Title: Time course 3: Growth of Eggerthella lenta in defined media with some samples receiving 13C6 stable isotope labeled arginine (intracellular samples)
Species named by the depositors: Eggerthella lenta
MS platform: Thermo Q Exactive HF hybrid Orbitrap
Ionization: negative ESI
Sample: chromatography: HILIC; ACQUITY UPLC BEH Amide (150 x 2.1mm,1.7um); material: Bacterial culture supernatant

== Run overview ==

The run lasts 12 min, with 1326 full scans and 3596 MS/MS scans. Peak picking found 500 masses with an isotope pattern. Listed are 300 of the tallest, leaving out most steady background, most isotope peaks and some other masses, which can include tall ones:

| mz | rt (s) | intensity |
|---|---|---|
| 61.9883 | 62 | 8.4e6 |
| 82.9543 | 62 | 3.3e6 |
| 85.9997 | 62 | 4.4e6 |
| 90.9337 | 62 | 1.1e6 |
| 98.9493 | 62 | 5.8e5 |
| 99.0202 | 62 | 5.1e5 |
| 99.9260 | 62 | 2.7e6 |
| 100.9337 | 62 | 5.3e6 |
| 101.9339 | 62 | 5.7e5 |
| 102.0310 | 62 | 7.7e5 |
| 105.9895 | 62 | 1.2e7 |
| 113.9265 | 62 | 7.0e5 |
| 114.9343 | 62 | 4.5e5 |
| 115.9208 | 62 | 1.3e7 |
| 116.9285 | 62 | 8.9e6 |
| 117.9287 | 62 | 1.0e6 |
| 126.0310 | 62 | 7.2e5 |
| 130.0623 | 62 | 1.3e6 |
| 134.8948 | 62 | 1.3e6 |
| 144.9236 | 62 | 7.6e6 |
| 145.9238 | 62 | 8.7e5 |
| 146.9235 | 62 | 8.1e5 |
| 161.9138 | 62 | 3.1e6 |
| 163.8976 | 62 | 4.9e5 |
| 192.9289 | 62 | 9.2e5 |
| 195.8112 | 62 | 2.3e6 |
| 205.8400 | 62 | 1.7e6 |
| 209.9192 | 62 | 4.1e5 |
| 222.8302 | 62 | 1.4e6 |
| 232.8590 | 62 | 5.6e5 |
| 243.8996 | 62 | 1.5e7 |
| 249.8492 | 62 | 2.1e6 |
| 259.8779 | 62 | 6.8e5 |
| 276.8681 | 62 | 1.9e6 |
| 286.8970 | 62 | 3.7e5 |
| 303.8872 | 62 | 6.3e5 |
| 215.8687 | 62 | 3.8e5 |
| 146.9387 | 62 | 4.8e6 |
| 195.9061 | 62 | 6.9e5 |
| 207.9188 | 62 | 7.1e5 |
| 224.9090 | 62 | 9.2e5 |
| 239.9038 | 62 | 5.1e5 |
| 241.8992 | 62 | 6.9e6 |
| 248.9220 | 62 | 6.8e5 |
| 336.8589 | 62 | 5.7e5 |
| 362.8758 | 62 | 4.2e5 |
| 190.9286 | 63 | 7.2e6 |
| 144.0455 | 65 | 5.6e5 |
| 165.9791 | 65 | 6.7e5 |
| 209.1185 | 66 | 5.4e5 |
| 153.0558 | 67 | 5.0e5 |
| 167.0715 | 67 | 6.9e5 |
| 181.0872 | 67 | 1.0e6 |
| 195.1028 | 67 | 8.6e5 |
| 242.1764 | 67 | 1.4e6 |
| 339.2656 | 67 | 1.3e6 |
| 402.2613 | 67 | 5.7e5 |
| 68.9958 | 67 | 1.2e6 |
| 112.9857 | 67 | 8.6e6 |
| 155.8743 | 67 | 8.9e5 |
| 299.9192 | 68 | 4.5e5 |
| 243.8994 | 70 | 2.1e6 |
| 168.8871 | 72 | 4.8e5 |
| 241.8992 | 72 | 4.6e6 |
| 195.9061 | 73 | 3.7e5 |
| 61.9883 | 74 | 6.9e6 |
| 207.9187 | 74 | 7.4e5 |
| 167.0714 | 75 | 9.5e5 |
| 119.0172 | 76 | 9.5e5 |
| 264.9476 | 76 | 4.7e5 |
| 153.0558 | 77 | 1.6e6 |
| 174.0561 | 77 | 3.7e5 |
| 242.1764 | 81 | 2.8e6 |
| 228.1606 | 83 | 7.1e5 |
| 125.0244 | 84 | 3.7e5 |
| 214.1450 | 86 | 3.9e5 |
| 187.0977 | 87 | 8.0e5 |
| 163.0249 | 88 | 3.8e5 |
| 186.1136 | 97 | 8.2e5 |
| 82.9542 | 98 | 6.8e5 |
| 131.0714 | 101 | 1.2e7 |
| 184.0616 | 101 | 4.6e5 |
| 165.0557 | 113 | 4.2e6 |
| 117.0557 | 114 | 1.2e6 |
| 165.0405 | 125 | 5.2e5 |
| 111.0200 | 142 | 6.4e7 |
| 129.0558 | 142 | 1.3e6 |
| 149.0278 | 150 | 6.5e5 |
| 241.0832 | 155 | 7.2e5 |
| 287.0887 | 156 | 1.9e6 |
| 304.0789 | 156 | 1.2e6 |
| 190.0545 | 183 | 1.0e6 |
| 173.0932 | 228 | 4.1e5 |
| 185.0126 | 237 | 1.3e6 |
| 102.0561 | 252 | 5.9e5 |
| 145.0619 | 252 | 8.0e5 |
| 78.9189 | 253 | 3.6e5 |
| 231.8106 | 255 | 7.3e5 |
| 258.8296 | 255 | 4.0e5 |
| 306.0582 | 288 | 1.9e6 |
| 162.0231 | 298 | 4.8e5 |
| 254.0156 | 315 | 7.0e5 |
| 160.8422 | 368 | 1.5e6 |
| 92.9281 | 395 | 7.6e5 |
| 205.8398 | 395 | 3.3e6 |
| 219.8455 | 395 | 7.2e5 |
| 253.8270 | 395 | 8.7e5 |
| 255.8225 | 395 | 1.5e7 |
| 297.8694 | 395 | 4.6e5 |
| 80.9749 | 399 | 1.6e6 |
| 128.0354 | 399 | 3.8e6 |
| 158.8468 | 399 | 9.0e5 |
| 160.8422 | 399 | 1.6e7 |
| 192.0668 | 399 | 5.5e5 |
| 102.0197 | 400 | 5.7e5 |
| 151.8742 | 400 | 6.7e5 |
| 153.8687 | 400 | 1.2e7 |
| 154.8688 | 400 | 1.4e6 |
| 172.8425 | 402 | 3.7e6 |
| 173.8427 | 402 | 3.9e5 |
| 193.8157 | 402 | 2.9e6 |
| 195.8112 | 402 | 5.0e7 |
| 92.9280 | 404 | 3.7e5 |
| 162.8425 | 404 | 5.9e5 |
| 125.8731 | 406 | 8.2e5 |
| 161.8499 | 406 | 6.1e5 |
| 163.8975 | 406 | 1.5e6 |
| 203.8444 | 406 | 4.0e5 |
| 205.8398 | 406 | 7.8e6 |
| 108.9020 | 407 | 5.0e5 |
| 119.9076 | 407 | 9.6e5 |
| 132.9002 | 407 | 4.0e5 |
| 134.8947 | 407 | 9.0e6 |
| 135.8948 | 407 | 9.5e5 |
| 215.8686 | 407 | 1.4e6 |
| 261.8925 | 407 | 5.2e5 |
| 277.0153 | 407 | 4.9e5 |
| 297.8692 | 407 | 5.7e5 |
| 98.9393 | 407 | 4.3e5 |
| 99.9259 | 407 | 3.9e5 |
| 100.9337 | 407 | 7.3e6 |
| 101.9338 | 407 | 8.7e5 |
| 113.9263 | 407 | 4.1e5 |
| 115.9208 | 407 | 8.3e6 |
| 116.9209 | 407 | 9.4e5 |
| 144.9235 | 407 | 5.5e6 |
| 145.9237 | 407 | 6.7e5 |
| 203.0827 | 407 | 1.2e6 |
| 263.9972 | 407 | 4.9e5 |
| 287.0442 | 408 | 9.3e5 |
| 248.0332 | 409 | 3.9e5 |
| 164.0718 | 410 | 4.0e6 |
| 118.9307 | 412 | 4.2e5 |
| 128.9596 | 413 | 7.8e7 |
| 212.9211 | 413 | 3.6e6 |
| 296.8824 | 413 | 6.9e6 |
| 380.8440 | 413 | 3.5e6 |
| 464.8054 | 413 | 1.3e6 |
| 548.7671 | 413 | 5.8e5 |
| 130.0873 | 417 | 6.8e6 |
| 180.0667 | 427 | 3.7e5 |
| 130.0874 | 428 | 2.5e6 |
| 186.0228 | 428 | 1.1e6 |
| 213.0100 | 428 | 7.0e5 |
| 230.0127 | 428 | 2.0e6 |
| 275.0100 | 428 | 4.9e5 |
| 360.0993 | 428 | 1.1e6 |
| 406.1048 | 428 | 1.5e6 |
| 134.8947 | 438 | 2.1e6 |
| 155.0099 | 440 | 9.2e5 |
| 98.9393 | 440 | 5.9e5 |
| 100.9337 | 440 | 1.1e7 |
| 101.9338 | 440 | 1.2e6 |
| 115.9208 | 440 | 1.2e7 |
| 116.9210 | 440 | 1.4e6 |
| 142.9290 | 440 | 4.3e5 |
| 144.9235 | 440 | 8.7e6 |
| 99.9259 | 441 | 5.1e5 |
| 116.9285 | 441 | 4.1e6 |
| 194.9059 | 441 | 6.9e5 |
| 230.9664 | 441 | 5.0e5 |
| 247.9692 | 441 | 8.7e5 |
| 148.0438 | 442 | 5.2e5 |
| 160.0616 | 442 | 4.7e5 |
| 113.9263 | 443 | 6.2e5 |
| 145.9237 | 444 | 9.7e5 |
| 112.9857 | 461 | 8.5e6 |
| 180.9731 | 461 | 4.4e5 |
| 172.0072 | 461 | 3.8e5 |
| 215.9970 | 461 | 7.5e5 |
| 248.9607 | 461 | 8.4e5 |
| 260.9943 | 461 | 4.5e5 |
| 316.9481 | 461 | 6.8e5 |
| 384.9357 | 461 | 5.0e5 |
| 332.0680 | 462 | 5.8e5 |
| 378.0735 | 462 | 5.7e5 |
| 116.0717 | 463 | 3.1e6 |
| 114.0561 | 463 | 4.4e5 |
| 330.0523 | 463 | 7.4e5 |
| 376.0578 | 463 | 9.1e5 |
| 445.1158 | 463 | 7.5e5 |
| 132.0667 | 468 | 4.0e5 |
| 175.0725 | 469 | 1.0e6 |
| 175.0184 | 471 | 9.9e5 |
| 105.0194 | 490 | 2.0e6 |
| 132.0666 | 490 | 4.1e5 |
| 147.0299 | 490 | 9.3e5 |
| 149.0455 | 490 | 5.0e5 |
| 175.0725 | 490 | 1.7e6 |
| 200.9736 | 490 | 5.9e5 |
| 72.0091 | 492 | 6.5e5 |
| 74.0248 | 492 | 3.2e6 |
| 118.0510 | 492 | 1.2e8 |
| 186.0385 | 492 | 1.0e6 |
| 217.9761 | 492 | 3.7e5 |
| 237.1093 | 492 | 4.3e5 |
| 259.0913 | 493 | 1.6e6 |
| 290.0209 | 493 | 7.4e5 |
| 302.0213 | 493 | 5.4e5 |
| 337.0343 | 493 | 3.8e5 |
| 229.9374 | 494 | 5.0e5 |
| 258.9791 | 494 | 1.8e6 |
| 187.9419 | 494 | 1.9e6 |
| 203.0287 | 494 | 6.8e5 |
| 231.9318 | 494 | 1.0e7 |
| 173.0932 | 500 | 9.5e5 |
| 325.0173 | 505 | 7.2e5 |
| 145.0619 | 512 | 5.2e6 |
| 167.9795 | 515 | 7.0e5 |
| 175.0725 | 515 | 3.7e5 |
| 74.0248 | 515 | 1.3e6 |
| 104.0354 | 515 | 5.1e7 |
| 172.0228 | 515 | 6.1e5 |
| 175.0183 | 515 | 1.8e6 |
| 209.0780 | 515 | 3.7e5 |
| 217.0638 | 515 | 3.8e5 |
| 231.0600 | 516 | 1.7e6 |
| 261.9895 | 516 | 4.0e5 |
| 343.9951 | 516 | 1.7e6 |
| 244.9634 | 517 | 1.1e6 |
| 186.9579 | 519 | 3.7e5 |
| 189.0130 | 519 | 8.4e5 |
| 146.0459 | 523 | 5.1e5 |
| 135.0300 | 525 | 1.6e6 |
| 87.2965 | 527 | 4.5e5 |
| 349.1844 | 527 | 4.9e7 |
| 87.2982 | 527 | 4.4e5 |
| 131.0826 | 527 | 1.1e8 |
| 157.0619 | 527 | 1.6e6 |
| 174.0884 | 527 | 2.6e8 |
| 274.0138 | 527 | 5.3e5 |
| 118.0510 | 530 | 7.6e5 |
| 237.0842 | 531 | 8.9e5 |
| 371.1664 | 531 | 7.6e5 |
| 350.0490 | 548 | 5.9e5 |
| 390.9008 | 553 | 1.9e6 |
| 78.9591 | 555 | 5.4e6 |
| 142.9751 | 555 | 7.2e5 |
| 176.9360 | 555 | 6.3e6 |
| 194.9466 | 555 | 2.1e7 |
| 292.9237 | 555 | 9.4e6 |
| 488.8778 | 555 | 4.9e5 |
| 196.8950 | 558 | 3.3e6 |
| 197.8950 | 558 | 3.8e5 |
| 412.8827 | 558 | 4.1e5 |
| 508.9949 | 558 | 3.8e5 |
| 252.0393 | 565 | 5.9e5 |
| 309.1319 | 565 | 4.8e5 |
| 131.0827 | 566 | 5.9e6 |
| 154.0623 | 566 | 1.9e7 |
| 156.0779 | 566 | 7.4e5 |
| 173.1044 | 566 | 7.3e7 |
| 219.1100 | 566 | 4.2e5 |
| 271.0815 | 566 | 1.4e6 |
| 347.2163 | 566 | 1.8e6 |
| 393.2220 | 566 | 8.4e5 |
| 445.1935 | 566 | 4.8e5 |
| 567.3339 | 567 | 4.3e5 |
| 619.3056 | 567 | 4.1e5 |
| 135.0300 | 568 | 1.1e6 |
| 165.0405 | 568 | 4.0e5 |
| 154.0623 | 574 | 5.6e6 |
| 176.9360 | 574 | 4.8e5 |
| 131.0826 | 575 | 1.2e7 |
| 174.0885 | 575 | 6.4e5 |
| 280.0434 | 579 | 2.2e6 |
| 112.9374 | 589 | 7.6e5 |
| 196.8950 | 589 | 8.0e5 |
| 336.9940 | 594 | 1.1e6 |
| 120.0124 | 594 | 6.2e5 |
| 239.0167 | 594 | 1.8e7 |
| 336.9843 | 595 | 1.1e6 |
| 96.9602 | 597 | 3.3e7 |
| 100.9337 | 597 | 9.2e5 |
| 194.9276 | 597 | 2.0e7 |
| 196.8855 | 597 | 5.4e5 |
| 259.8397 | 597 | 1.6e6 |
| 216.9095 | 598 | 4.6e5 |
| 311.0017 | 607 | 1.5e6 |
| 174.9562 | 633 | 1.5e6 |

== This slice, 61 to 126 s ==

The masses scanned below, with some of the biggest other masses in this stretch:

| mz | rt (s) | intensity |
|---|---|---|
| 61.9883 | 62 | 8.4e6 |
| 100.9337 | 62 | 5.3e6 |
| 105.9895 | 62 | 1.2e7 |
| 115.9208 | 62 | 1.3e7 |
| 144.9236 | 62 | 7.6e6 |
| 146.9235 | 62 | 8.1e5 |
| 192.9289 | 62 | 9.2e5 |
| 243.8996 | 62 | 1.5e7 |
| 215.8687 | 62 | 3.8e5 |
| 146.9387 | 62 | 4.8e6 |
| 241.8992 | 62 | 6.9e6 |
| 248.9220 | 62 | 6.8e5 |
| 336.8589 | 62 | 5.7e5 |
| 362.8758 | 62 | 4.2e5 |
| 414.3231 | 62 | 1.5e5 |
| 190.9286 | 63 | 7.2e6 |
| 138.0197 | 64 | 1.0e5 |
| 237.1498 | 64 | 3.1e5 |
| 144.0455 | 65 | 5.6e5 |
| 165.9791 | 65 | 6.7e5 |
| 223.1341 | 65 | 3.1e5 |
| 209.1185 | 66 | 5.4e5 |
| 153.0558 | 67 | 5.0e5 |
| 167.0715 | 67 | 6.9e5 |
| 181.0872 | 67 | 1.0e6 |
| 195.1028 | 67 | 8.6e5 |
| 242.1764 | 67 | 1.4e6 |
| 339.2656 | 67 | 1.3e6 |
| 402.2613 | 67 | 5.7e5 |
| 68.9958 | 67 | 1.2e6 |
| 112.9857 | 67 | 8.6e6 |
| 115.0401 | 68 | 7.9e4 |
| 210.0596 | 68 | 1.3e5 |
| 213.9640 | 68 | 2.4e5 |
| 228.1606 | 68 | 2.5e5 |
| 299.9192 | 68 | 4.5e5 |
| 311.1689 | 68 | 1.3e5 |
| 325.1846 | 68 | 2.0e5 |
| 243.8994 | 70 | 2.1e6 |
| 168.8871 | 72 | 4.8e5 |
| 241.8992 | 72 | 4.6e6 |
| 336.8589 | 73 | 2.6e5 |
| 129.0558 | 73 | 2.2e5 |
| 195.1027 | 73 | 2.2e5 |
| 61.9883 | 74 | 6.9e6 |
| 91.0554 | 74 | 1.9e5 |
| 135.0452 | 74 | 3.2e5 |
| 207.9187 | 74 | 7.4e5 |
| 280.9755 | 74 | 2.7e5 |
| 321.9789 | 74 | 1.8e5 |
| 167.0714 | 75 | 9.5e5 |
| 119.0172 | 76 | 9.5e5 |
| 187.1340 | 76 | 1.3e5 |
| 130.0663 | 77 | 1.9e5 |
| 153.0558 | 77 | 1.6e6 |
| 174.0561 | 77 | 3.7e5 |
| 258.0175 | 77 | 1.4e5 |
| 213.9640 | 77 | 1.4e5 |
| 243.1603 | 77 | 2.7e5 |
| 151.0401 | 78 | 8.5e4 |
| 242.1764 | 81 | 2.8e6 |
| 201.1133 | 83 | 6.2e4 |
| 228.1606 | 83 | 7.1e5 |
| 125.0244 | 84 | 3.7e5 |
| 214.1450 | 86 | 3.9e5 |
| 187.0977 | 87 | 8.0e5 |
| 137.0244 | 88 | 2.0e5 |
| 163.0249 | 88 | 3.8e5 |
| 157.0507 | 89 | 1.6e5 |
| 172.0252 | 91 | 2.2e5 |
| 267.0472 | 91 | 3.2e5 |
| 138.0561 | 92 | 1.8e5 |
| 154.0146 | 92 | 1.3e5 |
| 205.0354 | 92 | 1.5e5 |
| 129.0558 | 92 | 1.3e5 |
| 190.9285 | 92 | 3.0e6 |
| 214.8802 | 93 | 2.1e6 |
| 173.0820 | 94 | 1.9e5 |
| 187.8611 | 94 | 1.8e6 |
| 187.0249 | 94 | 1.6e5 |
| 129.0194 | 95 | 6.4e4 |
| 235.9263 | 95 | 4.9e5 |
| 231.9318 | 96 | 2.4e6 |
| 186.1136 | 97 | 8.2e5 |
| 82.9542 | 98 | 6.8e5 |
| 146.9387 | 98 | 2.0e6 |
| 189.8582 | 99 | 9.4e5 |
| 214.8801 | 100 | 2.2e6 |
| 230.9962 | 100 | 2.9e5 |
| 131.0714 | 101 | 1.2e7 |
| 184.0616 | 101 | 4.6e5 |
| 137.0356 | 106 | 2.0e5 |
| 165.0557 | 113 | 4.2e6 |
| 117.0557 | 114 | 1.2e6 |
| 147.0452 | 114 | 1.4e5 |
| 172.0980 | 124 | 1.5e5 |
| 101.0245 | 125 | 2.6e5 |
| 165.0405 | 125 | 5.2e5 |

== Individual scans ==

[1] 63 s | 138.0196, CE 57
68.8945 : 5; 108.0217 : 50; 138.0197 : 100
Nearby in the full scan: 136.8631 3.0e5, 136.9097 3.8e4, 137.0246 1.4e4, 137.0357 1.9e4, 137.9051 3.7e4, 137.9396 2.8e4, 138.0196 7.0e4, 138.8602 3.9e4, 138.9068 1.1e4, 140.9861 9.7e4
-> The ion is C6H4NO3-. A better scan would help confirm this.

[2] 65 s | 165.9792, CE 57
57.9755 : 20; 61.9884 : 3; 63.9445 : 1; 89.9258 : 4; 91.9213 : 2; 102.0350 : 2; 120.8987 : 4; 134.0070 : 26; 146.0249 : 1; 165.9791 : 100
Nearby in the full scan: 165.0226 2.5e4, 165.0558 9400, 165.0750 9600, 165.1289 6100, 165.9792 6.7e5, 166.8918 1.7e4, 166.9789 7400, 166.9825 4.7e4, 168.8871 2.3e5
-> The ion is C7H4NS2-. Likely class: Benzothiazoles.
Peaks: 57.9755: CNS-; 102.0350: C7H4N- (loss of S2); 134.0070: C7H4NS- (loss of S); 165.9791: C7H4NS2- precursor

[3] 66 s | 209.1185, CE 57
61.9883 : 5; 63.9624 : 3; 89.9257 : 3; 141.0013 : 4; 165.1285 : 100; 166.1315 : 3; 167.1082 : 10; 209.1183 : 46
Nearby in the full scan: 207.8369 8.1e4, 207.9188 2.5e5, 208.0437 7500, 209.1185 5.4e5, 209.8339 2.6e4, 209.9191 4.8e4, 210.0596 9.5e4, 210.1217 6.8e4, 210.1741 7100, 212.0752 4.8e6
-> C12H17O3-; most likely C12H18O3 as [M-H]-. No structure assigned.
Chance of each structure for C12H18O3 [M-H]-: 4-hydroxy-6-heptylpyran-2-one, CCCCCCCc1cc(O)cc(=O)o1: 0.24; 3-hexyl-4-hydroxy-6-methylpyran-2-one, CCCCCCc1c(O)cc(C)oc1=O: 0.08; something else: 0.68
Peaks: 165.1285: C11H17O- (loss of CO2); 167.1082: C10H15O2- (loss of C2H2O); 209.1183: C12H17O3- precursor

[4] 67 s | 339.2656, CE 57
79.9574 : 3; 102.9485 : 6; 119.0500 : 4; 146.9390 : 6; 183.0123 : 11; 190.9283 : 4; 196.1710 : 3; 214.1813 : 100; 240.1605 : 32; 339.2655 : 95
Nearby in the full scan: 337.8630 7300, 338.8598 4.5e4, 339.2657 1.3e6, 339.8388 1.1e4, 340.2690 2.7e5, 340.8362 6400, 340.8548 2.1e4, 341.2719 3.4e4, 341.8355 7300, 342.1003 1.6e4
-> Likely CUDA (internal standard), O=C(O)CCCCCCCCCCCNC(=O)NC1CCCCC1 or a close isomer (C19H36N2O3, [M-H]-). A better scan would help confirm this.
Chance of each structure for C19H36N2O3 [M-H]-: CUDA (internal standard), O=C(O)CCCCCCCCCCCNC(=O)NC1CCCCC1: 0.39; something else: 0.61
Peaks: 119.0500: C8H7O-; 214.1813: C12H24NO2-; 240.1605: C13H22NO3- (loss of C6H13N); 339.2655: C19H35N2O3- precursor

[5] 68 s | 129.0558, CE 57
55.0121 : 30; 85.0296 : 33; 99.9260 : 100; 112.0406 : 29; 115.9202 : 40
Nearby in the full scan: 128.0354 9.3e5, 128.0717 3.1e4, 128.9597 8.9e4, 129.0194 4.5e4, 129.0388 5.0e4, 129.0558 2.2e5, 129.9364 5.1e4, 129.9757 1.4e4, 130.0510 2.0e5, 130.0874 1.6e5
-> C6H9O3-; most likely C6H10O3 as [M-H]-. No structure assigned. Some main peaks are unassigned, so the spectrum may be mixed.

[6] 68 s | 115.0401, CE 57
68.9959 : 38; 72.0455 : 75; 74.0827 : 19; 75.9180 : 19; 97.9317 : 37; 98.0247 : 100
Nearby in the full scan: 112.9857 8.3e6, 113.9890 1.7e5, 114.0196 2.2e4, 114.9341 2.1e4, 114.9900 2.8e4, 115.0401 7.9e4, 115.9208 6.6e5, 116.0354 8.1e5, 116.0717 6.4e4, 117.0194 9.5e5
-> Best ion formula, uncertain: C5H7O3-. A better scan would help confirm this. Some main peaks are unassigned, so the spectrum may be mixed.

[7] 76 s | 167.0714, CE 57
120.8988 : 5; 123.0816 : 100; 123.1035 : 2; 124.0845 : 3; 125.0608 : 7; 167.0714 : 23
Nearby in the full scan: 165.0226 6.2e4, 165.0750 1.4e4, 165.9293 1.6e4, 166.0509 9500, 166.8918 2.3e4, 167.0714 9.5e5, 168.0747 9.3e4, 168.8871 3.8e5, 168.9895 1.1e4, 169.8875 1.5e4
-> C9H11O3-; most likely C9H12O3 as [M-H]-. No structure assigned.
Peaks: 123.0816: C8H11O- (loss of CO2); 125.0608: C7H9O2- (loss of C2H2O); 167.0714: C9H11O3- precursor

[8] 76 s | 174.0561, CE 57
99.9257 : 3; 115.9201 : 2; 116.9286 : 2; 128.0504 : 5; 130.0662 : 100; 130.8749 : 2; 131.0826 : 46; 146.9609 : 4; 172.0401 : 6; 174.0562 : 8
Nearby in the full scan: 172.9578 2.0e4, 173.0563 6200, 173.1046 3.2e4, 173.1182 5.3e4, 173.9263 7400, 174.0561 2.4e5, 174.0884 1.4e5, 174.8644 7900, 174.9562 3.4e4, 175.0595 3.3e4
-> The ion is C10H8NO2-.
Peaks: 128.0504: C9H6N- (loss of CH2O2); 130.0662: C9H8N- (loss of CO2); 174.0562: C10H8NO2- precursor

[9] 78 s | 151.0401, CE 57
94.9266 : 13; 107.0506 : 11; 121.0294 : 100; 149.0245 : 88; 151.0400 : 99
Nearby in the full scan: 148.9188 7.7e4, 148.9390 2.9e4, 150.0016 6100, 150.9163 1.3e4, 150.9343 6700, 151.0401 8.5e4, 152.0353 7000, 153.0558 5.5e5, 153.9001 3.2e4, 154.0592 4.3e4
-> C8H7O3-; most likely C8H8O3 as [M-H]-. No structure assigned.
Chance of each structure for C8H8O3 [M-H]-: 4-hydroxy-3-(hydroxymethyl)benzaldehyde, O=Cc1ccc(O)c(CO)c1: 0.23; something else: 0.77
Peaks: 107.0506: C7H7O- (loss of CO2); 121.0294: C7H5O2- (loss of CH2O); 151.0400: C8H7O3- precursor

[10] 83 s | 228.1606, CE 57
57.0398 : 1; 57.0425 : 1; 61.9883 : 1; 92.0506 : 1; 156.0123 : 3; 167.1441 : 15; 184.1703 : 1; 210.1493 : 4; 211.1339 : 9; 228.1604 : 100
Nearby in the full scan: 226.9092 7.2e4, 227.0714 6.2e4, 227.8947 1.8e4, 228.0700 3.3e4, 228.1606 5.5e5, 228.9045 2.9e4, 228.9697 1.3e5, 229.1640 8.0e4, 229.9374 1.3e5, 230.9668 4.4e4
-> C12H22NO3-; most likely C12H23NO3 as [M-H]-. No structure assigned. Likely class: Fatty Acyls.
Chance of each structure for C12H23NO3 [M-H]-: 12-amino-12-oxododecanoic acid, NC(=O)CCCCCCCCCCC(=O)O (in silico): 0.17; something else: 0.83
Peaks: 92.0506: C6H6N-; 167.1441: C11H19O- (loss of CH3NO2); 184.1703: C11H22NO- (loss of CO2); 210.1493: C12H20NO2- (loss of H2O); 211.1339: C12H19O3- (loss of NH3); 228.1604: C12H22NO3- precursor

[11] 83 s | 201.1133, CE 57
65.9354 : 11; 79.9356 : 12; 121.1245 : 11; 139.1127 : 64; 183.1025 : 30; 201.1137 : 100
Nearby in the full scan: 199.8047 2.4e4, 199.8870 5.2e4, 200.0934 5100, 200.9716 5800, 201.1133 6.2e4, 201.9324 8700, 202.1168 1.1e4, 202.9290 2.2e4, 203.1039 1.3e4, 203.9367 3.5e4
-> C10H17O4-; most likely C10H18O4 as [M-H]-. No structure assigned.
Chance of each structure for C10H18O4 [M-H]-: Sebacic acid, O=C(O)CCCCCCCCC(=O)O: 0.48; something else: 0.52
Peaks: 139.1127: C9H15O- (loss of CH2O3); 183.1025: C10H15O3- (loss of H2O); 201.1137: C10H17O4- precursor

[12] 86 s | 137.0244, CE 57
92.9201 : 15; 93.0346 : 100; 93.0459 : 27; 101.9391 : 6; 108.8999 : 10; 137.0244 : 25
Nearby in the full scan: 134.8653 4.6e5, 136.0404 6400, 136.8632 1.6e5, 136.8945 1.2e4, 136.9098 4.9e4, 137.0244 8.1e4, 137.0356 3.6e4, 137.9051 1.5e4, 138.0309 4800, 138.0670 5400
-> The ion is C7H5O3-.
Peaks: 93.0346: C6H5O- (loss of CO2); 137.0244: C7H5O3- precursor

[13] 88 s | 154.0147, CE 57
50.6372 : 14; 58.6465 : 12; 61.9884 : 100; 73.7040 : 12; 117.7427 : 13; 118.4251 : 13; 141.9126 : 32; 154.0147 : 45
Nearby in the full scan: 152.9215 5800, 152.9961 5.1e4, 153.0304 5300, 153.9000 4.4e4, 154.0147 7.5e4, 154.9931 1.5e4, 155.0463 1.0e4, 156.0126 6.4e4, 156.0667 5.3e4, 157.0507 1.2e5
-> The ion is C6H4NO4-.

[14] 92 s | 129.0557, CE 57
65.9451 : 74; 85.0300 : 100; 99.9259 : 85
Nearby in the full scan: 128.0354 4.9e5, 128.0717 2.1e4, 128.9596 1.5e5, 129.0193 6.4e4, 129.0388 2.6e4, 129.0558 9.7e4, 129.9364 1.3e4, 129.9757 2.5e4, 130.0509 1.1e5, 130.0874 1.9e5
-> The ion is C6H9O3-. A better scan would help confirm this. The spectrum may be mixed.

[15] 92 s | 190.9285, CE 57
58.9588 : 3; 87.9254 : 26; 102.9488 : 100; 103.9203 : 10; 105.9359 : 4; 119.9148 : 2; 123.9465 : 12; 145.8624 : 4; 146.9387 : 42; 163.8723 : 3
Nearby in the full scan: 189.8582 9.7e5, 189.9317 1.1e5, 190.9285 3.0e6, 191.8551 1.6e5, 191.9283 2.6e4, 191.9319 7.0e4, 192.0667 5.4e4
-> Likely inorganic or metal-containing ion.

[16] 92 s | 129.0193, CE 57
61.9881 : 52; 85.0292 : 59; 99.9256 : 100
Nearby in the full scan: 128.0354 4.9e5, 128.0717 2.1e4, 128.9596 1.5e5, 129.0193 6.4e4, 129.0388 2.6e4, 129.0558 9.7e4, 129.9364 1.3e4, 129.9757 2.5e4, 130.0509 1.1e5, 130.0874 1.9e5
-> The ion is C5H5O4-. The spectrum may be mixed.

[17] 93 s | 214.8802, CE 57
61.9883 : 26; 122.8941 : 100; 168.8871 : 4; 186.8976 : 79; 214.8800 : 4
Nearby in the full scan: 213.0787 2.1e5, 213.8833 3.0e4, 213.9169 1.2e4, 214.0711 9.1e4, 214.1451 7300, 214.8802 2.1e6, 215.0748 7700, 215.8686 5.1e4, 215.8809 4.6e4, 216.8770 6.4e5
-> Likely inorganic or metal-containing ion.

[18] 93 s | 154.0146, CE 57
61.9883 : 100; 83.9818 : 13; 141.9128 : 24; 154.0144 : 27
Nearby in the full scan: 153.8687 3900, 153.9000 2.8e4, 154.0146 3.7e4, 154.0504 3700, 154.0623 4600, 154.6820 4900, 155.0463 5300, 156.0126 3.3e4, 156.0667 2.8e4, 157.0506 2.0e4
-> The ion is C6H4NO4-.

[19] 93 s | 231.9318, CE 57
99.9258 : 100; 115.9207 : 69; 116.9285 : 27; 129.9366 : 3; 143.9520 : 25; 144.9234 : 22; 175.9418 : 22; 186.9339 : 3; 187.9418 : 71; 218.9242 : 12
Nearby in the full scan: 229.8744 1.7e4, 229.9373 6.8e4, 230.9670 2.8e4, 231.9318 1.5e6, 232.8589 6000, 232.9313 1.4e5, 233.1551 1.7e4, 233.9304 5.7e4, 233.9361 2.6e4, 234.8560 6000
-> Likely inorganic or metal-containing ion.

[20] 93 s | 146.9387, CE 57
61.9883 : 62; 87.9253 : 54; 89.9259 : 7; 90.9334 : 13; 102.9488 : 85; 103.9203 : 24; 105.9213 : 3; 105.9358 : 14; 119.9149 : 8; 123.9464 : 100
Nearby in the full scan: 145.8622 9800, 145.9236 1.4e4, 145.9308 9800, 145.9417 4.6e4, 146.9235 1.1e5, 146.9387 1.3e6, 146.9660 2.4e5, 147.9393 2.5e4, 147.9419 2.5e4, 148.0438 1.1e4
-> Likely inorganic or metal-containing ion.

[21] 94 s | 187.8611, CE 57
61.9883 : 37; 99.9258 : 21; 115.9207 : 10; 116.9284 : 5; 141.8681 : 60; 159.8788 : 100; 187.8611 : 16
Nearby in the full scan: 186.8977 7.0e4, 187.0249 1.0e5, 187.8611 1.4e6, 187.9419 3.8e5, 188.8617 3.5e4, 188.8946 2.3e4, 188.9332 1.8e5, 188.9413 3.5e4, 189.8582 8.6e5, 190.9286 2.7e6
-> Likely inorganic or metal-containing ion.

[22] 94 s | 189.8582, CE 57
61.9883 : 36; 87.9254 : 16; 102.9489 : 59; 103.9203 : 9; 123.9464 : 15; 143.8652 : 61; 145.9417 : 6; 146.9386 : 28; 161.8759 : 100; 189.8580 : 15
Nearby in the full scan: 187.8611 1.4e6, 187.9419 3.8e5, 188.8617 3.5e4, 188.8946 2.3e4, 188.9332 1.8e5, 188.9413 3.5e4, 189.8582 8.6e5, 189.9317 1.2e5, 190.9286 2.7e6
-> Likely inorganic or metal-containing ion.

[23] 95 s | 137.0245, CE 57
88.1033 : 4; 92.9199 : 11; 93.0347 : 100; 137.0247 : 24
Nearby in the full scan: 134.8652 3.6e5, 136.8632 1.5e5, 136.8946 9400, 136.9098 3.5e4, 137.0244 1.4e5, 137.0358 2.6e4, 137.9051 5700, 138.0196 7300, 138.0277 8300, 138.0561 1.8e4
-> The ion is C7H5O3-.
Peaks: 93.0347: C6H5O- (loss of CO2); 137.0247: C7H5O3- precursor

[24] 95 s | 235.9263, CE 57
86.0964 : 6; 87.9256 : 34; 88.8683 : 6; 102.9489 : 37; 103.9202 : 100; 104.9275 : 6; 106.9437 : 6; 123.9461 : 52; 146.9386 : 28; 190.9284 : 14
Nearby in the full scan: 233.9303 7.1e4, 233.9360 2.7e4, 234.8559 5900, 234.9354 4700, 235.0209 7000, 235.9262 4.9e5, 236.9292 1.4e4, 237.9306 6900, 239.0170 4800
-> Likely inorganic or metal-containing ion.

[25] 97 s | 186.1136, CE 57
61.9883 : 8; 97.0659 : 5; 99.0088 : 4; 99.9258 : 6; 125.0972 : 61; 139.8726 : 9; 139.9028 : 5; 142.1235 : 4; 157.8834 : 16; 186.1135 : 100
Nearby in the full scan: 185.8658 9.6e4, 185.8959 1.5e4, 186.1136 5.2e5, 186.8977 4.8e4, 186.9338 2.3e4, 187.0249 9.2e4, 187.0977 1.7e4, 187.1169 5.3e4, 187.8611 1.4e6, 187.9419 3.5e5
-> The ion is C9H16NO3-.
Peaks: 97.0659: C6H9O- (loss of C3H7NO2); 99.0088: C4H3O3- (loss of C5H13N); 125.0972: C8H13O- (loss of CH3NO2); 142.1235: C8H16NO- (loss of CO2); 186.1135: C9H16NO3- precursor

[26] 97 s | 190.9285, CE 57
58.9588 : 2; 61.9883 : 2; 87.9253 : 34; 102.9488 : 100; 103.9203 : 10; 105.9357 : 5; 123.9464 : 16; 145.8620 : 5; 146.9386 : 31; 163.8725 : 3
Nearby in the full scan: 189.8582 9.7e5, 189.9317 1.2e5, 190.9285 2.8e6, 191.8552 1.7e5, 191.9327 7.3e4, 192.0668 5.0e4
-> Likely inorganic or metal-containing ion.

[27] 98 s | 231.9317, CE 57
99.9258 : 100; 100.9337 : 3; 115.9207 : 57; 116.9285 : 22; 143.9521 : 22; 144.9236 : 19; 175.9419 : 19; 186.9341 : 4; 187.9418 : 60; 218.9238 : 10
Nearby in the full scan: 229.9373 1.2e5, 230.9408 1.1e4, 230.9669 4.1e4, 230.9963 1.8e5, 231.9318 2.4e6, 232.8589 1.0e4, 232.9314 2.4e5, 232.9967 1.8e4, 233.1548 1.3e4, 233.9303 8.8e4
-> Likely inorganic or metal-containing ion.

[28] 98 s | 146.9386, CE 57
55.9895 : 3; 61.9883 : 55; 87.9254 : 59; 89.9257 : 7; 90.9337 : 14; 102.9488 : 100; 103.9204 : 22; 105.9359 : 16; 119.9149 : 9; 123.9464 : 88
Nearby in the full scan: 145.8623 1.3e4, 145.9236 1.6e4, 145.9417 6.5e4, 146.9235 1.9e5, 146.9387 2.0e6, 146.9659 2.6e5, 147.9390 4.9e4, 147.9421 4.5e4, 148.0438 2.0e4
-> Likely inorganic or metal-containing ion.

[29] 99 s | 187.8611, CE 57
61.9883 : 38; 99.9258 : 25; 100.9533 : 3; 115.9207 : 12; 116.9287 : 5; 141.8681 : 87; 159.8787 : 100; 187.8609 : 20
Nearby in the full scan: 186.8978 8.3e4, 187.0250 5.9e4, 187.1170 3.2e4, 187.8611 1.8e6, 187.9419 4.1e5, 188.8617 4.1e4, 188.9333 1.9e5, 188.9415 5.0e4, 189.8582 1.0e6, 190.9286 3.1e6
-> Likely inorganic or metal-containing ion.

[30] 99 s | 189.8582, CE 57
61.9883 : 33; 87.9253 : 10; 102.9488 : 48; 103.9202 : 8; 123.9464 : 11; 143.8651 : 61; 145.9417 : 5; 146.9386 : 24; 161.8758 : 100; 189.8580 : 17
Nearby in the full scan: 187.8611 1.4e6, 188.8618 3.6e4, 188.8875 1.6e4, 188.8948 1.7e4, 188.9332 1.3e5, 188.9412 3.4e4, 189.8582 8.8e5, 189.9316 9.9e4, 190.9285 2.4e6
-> Likely inorganic or metal-containing ion.

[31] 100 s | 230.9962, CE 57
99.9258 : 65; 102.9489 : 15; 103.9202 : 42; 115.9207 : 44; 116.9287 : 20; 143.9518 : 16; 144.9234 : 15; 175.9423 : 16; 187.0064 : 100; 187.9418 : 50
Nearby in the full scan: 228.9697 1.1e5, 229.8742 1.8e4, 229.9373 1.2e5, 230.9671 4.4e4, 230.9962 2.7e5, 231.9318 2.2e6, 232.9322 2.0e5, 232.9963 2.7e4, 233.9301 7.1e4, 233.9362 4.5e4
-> Likely inorganic or metal-containing ion.

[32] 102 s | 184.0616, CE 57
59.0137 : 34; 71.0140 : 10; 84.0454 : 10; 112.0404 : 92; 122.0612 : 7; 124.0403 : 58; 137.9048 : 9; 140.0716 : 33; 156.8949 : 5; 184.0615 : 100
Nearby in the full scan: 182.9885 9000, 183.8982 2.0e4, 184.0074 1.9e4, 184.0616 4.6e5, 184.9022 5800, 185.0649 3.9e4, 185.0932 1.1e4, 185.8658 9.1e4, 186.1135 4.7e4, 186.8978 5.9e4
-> The ion is C8H10NO4-.
Peaks: 59.0137: C2H3O2-; 71.0140: C3H3O2-; 84.0454: C4H6NO-; 112.0404: C5H6NO2- (loss of C3H4O2); 122.0612: C7H8NO- (loss of CH2O3); 124.0403: C6H6NO2- (loss of C2H4O2); 140.0716: C7H10NO2- (loss of CO2); 184.0615: C8H10NO4- precursor

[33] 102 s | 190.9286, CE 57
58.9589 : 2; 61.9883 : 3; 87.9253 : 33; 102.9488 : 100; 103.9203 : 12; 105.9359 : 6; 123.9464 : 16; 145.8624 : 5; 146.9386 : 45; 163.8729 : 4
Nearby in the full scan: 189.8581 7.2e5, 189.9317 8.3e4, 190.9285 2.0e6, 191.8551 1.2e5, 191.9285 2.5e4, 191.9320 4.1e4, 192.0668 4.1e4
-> Likely inorganic or metal-containing ion.

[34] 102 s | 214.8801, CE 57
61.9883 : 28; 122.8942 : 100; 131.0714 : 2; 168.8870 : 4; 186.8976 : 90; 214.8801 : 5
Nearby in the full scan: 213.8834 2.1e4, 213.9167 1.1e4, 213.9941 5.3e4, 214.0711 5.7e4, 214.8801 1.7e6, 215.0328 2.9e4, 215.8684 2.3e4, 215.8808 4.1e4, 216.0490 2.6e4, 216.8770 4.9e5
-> Likely inorganic or metal-containing ion.

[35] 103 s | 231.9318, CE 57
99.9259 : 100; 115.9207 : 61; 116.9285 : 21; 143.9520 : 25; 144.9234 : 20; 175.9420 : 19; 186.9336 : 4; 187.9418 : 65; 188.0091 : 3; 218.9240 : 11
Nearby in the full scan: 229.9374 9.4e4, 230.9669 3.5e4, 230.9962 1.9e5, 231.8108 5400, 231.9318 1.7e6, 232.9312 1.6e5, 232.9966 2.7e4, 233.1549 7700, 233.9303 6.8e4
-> Likely inorganic or metal-containing ion.

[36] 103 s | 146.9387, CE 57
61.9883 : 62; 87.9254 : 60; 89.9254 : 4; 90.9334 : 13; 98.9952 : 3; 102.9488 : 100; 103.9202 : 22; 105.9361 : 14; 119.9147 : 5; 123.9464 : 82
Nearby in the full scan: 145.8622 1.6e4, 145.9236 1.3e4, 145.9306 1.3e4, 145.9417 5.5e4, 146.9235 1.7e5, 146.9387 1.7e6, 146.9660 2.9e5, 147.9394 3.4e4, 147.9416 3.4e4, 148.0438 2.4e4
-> Likely inorganic or metal-containing ion.

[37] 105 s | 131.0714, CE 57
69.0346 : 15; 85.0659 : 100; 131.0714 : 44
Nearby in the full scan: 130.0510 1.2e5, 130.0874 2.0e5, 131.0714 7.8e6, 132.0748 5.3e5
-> The ion is C6H11O3-.
Peaks: 69.0346: C4H5O- (loss of C2H6O2); 85.0659: C5H9O- (loss of CH2O2); 131.0714: C6H11O3- precursor

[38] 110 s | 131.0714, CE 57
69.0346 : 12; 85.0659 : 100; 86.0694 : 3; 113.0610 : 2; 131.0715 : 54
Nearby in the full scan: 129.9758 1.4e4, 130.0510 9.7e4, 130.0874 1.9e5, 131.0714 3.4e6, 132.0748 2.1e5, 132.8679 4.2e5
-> The ion is C6H11O3-.
Peaks: 69.0346: C4H5O- (loss of C2H6O2); 85.0659: C5H9O- (loss of CH2O2); 131.0715: C6H11O3- precursor

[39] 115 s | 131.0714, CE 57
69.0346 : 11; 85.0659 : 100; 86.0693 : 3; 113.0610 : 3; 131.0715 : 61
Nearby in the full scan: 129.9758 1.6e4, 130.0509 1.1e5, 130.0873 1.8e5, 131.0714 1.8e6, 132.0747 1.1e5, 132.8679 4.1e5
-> The ion is C6H11O3-. Likely class: Fatty Acyls.
Peaks: 69.0346: C4H5O- (loss of C2H6O2); 85.0659: C5H9O- (loss of CH2O2); 131.0715: C6H11O3- precursor

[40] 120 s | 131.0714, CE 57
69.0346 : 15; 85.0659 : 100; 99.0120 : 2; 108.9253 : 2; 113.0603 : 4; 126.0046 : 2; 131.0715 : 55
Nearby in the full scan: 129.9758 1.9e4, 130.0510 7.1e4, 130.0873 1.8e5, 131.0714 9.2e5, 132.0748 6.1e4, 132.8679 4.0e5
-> The ion is C6H11O3-. Likely class: Fatty Acyls.
Peaks: 69.0346: C4H5O- (loss of C2H6O2); 85.0659: C5H9O- (loss of CH2O2); 131.0715: C6H11O3- precursor

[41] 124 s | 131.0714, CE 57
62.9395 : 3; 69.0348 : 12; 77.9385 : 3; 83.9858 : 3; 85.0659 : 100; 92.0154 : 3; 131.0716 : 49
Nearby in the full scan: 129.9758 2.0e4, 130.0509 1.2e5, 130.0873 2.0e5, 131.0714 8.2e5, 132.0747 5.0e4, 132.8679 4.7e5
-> The ion is C6H11O3-.
Peaks: 69.0348: C4H5O- (loss of C2H6O2); 85.0659: C5H9O- (loss of CH2O2); 131.0716: C6H11O3- precursor

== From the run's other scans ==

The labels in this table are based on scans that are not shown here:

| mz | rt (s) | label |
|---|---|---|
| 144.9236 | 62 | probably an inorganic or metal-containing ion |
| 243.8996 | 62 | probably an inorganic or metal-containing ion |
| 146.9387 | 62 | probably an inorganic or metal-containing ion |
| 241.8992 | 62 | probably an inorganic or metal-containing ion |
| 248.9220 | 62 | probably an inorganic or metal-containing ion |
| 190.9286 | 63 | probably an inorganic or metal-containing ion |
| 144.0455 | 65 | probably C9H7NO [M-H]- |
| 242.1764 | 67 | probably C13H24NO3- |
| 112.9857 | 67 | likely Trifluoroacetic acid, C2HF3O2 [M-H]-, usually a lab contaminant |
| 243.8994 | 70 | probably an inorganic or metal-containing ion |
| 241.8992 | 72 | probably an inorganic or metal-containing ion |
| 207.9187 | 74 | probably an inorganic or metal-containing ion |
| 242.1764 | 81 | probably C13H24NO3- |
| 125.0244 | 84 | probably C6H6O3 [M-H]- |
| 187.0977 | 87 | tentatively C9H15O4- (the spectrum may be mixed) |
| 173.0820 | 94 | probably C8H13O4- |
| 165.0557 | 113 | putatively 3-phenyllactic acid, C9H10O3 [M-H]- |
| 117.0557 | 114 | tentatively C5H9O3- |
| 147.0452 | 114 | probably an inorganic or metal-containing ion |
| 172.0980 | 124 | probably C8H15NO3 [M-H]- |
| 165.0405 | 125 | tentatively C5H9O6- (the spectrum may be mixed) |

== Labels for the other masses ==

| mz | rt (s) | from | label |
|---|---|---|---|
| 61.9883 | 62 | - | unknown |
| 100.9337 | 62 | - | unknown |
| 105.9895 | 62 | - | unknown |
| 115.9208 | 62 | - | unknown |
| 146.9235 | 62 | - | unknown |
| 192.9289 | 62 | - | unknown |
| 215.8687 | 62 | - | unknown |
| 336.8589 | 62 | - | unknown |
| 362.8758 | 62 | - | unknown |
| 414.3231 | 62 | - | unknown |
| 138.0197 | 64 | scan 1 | probably C6H4NO3- |
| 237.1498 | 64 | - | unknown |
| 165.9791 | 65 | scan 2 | C7H4NS2- |
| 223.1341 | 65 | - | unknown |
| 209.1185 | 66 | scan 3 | probably C12H18O3 [M-H]- |
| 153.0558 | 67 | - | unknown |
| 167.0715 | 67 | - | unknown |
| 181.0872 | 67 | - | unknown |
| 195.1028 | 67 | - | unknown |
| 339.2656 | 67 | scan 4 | likely CUDA (internal standard) or an isomer, C19H36N2O3 [M-H]-, often an added standard |
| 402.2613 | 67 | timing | probably [M+NO3]- of the molecule that gives 339.2656 (likely CUDA (internal standard) or an isomer), often an added standard |
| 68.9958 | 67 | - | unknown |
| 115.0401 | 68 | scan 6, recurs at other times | tentatively C5H7O3- (the spectrum may be mixed) (perhaps background, or a peak's tail) |
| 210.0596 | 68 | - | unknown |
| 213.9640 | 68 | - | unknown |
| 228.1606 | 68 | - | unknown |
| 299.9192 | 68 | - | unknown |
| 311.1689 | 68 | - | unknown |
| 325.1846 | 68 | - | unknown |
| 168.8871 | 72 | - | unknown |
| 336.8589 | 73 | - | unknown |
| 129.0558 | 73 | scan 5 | probably C6H10O3 [M-H]- (the spectrum may be mixed) |
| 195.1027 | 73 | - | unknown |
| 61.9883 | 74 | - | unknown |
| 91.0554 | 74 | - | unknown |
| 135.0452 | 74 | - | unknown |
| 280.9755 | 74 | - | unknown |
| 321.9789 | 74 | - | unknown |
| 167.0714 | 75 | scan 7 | probably C9H12O3 [M-H]- |
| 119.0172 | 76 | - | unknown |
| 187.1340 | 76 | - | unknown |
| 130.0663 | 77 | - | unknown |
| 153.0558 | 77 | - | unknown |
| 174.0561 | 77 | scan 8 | C10H8NO2- |
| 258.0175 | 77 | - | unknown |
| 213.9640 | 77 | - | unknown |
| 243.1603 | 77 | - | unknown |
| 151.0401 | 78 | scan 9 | probably C8H8O3 [M-H]- |
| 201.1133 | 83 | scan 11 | probably C10H18O4 [M-H]- |
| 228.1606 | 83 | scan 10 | probably C12H23NO3 [M-H]- |
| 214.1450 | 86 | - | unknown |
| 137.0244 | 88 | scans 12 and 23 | C7H5O3- |
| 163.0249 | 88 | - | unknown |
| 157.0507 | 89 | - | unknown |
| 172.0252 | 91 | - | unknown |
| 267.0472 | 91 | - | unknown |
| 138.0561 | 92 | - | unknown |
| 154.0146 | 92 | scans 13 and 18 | C6H4NO4- |
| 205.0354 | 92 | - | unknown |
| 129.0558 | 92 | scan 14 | probably C6H9O3- (the spectrum may be mixed) |
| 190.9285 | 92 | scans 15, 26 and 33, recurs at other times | probably an inorganic or metal-containing ion (perhaps background, or a peak's tail) |
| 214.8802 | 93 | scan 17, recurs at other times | probably an inorganic or metal-containing ion (perhaps background, or a peak's tail) |
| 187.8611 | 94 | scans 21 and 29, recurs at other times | probably an inorganic or metal-containing ion (perhaps background, or a peak's tail) |
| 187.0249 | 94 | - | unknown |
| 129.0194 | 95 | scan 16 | probably C5H5O4- (the spectrum may be mixed) |
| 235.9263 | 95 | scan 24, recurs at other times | probably an inorganic or metal-containing ion (perhaps background, or a peak's tail) |
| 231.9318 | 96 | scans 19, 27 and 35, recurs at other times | probably an inorganic or metal-containing ion (perhaps background, or a peak's tail) |
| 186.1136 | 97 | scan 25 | C9H16NO3- |
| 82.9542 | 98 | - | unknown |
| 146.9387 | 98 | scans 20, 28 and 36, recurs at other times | probably an inorganic or metal-containing ion (perhaps background, or a peak's tail) |
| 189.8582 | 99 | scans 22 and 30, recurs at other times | probably an inorganic or metal-containing ion (perhaps background, or a peak's tail) |
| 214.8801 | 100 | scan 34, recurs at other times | probably an inorganic or metal-containing ion (perhaps background, or a peak's tail) |
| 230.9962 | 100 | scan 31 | probably an inorganic or metal-containing ion |
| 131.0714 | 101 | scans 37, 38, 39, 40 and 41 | C6H11O3- |
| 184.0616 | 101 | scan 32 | C8H10NO4- |
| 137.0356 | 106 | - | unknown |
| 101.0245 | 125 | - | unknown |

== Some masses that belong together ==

- At 67 s, 2 masses probably come from one molecule, likely CUDA (internal standard) or an isomer (C19H36N2O3), often an added standard: 339.2656 [M-H]- and 402.2613 [M+NO3]-.